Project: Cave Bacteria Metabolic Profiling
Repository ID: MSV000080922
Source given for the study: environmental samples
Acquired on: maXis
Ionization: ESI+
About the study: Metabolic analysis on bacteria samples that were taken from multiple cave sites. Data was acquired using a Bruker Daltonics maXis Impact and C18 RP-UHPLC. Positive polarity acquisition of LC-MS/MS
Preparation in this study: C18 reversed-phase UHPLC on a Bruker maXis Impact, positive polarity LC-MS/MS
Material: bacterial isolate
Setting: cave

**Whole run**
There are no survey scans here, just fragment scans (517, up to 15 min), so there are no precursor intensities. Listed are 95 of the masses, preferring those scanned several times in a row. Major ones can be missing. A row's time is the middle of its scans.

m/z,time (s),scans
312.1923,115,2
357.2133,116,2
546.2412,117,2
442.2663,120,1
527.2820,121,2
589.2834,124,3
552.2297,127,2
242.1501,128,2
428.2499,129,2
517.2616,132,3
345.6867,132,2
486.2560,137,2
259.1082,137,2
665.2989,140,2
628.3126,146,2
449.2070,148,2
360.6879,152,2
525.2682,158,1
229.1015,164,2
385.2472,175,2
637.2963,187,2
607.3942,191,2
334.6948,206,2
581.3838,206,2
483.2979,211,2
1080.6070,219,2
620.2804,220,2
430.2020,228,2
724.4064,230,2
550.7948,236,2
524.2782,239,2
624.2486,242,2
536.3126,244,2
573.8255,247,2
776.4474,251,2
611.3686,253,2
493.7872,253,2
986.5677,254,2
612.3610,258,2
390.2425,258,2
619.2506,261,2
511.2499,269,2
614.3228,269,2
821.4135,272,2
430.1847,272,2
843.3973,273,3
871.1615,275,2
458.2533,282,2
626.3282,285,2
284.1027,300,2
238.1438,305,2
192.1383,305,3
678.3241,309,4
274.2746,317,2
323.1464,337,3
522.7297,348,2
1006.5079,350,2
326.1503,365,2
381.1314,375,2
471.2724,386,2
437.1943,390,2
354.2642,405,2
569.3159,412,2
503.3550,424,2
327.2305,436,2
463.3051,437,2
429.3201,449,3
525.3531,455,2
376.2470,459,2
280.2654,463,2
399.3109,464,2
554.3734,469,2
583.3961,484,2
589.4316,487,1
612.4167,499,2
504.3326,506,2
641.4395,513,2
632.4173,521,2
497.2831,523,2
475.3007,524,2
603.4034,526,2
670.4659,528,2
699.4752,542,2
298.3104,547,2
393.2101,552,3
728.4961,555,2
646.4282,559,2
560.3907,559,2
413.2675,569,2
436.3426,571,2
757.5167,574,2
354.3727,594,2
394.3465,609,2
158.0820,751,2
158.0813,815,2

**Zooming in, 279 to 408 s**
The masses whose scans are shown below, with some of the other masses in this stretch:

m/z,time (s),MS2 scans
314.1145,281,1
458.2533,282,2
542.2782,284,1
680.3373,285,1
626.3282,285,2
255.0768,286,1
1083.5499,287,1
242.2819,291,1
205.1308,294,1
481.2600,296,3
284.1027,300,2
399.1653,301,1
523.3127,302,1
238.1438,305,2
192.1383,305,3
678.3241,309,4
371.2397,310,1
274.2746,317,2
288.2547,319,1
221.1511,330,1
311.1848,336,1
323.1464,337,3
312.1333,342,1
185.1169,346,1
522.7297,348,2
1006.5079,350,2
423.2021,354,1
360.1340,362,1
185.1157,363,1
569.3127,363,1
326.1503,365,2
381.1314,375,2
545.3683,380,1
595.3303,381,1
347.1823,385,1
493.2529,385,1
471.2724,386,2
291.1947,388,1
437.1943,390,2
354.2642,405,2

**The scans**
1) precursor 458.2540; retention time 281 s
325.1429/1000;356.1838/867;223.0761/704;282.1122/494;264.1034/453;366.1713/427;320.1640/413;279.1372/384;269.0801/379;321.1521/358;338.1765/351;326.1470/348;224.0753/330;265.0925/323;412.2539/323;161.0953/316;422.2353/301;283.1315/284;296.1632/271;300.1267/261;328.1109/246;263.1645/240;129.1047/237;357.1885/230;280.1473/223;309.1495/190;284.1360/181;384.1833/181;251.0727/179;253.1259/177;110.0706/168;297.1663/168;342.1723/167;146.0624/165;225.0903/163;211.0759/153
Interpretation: C26H36NO6+; most likely C26H35NO6 as [M+H]+. No structure assigned. Confidence 0.89.

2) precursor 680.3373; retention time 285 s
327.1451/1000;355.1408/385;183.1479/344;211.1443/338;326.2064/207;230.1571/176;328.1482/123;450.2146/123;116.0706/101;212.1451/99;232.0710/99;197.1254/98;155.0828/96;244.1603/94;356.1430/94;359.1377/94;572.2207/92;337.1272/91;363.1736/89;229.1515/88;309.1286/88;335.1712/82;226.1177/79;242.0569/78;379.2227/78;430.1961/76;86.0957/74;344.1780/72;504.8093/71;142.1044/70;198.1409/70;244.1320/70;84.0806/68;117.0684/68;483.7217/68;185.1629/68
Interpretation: By mass alone: 116.0706 C5H10NO2+, 86.0957 C5H12N+, 84.0806 C5H10N+.

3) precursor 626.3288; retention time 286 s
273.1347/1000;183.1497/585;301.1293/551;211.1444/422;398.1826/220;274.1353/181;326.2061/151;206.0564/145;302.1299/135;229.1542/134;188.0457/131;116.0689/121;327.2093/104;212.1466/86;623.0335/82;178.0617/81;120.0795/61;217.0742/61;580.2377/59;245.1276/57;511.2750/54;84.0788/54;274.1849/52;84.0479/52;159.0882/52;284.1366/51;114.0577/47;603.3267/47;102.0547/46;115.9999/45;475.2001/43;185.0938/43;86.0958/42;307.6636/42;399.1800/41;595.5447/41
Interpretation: C31H44N7O7+; most likely C31H43N7O7 as [M+H]+. No structure assigned. Confidence 0.82.

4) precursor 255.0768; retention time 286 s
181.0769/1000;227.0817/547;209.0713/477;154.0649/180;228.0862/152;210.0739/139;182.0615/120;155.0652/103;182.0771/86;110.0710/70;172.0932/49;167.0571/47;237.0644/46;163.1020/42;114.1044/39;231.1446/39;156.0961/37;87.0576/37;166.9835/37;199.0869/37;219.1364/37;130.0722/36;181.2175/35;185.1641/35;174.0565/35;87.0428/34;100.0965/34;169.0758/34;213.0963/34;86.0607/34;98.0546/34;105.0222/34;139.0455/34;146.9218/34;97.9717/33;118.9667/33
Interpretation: C14H11N2O3+; most likely C14H10N2O3 as [M+H]+. No structure assigned. Confidence 0.94.
Candidates for C14H10N2O3 [M+H]+, with the chance of each:
  9H-Pyrido(3,4-b)indole-3-carboxylic acid, 1-acetyl-, CC(=O)c1nc(C(=O)O)cc2c1[nH]c1ccccc12 0.15
  O=C(O)c1cc2c([nH]c3ccccc32)c(C=CO)n1 (in silico) 0.10
  none of these 0.75

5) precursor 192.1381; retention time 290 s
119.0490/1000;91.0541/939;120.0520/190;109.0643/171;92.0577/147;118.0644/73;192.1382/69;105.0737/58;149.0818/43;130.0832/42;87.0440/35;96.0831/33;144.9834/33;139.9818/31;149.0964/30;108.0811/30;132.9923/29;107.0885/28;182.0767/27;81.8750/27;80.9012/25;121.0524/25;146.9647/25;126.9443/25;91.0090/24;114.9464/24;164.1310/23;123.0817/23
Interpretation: Ion formula C12H18NO+; adduct and structure open. Confidence 1.00. Class: Benzene and substituted derivatives.

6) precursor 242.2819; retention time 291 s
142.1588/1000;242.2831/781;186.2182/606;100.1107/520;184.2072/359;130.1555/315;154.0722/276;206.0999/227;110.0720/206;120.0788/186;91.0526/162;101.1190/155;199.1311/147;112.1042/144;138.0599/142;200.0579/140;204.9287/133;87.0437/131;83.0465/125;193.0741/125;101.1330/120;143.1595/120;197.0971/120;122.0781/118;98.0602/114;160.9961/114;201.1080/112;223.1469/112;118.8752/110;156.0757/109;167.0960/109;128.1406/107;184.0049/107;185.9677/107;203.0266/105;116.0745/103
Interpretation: [M]+ of C16H36N; best candidate, uncertain: Tetrabutylammonium, CCCC[N+](CCCC)(CCCC)CCCC. Some main peaks are unassigned, so the spectrum may be mixed.

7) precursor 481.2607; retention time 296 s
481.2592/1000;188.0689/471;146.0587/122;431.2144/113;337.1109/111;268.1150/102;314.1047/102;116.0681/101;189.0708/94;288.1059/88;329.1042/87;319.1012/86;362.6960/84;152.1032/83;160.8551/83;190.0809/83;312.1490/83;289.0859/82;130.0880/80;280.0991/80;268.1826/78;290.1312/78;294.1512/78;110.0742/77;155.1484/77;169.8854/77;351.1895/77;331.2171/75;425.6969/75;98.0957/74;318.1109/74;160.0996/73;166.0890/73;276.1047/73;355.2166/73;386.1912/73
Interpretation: By mass alone: 130.0880 C6H12NO2+, 98.0957 C6H12N+.

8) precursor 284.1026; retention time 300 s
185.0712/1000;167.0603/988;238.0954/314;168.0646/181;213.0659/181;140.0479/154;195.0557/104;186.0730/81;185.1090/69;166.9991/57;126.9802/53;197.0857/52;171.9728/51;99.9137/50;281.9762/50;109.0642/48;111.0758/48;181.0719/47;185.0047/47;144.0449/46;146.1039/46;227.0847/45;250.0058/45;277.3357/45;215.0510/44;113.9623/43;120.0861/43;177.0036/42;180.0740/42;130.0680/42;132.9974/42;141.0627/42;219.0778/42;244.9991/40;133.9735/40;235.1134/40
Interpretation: C15H14N3O3+; most likely C15H13N3O3 as [M+H]+. No structure assigned. Confidence 0.95. Class: Indoles and derivatives.
Candidates for C15H13N3O3 [M+H]+, with the chance of each:
  2-(9H-pyrido[3,4-b]indole-3-carbonylamino)propanoic acid, CC(NC(=O)c1cc2c(cn1)[nH]c1ccccc12)C(=O)O 0.51
  CC(NC(=O)c1nccc2c1[nH]c1ccccc12)C(=O)O (in silico) 0.08
  none of these 0.41

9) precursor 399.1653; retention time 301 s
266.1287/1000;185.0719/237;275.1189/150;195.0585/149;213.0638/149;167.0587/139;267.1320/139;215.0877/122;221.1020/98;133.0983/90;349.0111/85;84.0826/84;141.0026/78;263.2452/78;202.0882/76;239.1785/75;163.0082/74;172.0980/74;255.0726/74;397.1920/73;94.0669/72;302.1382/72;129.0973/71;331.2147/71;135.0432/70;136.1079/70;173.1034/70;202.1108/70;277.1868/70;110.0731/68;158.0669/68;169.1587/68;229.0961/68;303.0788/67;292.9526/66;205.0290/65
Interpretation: C20H23N4O5+; most likely C20H22N4O5 as [M+H]+. No structure assigned. A better scan would help confirm this. Confidence 0.90.
Candidates for C20H22N4O5 [M+H]+, with the chance of each:
  CC(C)C(NC(=O)c1cc2c(cn1)[nH]c1ccccc12)C(=O)NC(CO)C(=O)O (in silico) 0.17
  none of these 0.83

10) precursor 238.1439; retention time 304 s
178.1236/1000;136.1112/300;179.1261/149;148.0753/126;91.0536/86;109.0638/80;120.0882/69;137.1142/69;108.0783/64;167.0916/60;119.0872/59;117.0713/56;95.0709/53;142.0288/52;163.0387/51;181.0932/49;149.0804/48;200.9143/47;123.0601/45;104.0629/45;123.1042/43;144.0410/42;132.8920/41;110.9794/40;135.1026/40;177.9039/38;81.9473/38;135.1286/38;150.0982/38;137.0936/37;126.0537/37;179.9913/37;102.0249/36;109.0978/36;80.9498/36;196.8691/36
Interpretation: Tentative composition C13H20NO3+. Confidence 0.81.

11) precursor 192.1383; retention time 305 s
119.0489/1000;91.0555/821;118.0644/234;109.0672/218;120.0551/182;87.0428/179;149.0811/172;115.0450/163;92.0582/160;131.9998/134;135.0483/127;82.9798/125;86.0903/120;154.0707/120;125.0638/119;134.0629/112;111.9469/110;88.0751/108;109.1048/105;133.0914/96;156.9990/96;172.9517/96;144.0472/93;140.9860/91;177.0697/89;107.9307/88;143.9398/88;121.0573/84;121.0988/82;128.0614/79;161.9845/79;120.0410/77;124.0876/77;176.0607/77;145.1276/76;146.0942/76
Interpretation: [M+H]+ of C12H17NO; best candidate, uncertain: DEET, CCN(CC)C(=O)c1cccc(C)c1. Confidence 0.56. Class: Benzene and substituted derivatives.
Candidates for C12H17NO [M+H]+, with the chance of each:
  DEET, CCN(CC)C(=O)c1cccc(C)c1 0.56
  none of these 0.44

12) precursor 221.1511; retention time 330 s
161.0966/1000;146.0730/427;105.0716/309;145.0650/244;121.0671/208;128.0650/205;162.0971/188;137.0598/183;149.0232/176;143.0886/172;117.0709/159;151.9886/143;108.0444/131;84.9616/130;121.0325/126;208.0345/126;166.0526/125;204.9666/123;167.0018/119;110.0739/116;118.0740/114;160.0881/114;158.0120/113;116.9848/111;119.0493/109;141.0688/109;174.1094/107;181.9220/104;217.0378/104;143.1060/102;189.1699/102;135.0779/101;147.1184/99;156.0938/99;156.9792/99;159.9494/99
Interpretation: Tentative composition C12H22NaO2+. The call may need more than this one scan. Some main peaks are unassigned, so the spectrum may be mixed.

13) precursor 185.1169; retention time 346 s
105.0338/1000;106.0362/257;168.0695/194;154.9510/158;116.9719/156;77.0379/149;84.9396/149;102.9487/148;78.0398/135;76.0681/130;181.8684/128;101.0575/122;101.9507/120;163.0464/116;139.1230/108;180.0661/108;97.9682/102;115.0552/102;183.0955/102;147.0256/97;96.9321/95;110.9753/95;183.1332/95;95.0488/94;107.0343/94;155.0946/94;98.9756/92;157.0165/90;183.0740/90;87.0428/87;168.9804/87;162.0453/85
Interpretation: Tentative composition C10H17O3+. Some main peaks are unassigned, so the spectrum may be mixed.

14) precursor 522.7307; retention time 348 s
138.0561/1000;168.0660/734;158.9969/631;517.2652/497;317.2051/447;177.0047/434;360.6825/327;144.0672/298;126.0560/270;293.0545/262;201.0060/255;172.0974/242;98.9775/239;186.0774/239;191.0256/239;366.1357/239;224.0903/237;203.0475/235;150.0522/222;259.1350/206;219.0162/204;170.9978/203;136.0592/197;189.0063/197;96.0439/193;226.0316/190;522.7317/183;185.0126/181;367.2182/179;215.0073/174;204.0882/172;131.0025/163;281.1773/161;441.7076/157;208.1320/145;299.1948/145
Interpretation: Losses from the precursor: C6H10O5 to 360.6825.

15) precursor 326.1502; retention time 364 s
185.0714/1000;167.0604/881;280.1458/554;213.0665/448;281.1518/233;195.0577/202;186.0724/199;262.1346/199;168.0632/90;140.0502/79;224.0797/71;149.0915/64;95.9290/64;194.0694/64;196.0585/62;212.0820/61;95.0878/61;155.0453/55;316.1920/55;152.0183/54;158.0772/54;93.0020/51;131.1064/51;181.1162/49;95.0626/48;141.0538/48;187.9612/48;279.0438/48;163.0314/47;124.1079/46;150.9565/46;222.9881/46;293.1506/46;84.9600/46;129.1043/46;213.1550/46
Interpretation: C18H20N3O3+; most likely C18H19N3O3 as [M+H]+. No structure assigned. Confidence 0.95.
Candidates for C18H19N3O3 [M+H]+, with the chance of each:
  CC(C)CC(NC(=O)c1cc2c(cn1)[nH]c1ccccc12)C(=O)O 0.51
  CCC(C)C(NC(=O)c1cc2c(cn1)[nH]c1ccccc12)C(=O)O 0.07
  none of these 0.42

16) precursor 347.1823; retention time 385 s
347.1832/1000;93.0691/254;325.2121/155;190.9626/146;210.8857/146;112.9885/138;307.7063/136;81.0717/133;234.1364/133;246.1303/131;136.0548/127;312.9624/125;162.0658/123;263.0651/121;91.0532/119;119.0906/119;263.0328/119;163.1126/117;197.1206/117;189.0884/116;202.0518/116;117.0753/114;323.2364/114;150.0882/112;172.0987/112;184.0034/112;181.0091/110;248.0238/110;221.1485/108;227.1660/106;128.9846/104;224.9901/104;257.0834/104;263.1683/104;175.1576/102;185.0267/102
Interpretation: Tentative composition C18H28NaO5+. Another ion of the same compound would help confirm this.

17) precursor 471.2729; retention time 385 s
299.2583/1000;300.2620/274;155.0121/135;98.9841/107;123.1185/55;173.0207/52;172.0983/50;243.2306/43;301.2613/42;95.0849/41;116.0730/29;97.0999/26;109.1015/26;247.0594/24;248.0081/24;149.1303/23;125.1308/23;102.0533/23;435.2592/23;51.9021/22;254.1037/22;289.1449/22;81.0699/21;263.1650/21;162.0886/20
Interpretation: Tentatively the lipid LPG 15:0 (C21H43O9P, [M+H]+). Confidence 0.60.

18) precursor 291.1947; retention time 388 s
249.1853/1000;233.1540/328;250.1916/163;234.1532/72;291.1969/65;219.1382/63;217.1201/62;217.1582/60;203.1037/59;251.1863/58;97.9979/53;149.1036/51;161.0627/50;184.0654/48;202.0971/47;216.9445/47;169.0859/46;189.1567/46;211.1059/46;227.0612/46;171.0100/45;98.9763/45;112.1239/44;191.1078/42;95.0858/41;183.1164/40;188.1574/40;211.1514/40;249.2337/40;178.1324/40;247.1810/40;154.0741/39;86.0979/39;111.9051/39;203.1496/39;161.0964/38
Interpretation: Ion formula C18H27O3+; adduct and structure open. Confidence 1.00.
Candidates, with the chance of each:
  COC(=O)CC(O)c1cc(C(C)(C)C)c(O)c(C(C)(C)C)c1 as [M+H-H2O]+ 0.08
  1-(3,5-ditert-butyl-4-hydroxyphenyl)butane-1,3-dione, CC(=O)CC(=O)c1cc(C(C)(C)C)c(O)c(C(C)(C)C)c1 as [M+H]+ 0.05
  none of these 0.87

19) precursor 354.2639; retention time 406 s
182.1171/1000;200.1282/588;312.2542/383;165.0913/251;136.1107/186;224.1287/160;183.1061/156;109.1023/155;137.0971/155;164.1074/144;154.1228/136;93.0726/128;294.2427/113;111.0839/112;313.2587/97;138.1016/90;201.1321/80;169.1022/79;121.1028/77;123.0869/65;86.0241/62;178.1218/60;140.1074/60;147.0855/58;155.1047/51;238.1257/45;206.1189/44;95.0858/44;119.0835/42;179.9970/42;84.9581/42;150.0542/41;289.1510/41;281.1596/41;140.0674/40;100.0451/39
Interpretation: Ion formula C20H36NO4+; adduct and structure open. Confidence 1.00.

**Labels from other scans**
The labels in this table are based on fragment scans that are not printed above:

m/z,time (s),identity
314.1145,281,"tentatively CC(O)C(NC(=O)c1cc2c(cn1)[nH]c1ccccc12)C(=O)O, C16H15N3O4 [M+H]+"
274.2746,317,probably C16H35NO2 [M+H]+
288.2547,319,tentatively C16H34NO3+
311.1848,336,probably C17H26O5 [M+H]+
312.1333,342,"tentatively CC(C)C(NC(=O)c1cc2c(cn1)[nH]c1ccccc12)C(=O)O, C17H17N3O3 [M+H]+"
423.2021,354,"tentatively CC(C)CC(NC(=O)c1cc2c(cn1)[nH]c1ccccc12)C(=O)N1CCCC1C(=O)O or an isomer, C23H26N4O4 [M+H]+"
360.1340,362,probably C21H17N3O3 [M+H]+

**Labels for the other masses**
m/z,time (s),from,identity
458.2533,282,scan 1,probably C26H35NO6 [M+H]+
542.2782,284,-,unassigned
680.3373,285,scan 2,unassigned
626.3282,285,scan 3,probably C31H43N7O7 [M+H]+
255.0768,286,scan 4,probably C14H10N2O3 [M+H]+
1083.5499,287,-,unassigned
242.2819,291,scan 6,"tentatively Tetrabutylammonium, C16H36N [M]+ (the spectrum may be mixed), usually a lab contaminant"
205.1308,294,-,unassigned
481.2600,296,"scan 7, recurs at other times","unassigned (perhaps background, or a peak's tail)"
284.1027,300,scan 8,probably C15H13N3O3 [M+H]+
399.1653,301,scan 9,probably C20H22N4O5 [M+H]+
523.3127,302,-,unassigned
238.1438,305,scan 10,tentatively C13H20NO3+
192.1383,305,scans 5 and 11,"tentatively DEET, C12H17NO [M+H]+"
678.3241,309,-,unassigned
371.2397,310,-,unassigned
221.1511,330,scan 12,tentatively C12H22NaO2+ (the spectrum may be mixed)
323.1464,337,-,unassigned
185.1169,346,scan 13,tentatively C10H17O3+ (the spectrum may be mixed)
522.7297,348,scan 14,unassigned
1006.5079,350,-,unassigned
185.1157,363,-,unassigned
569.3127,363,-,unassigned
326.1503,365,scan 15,probably C18H19N3O3 [M+H]+
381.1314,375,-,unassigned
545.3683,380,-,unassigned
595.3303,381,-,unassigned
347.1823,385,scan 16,tentatively C18H28NaO5+
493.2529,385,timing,probably [M+Na]+ of the molecule that gives 471.2724 (tentatively LPG 15:0)
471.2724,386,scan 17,"tentatively LPG 15:0, C21H43O9P [M+H]+"
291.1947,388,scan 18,C18H27O3+
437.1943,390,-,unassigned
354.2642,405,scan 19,C20H36NO4+

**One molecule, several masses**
- At 386 s, 2 masses probably come from one molecule, tentatively LPG 15:0 (C21H43O9P): 471.2724 [M+H]+ and 493.2529 [M+Na]+.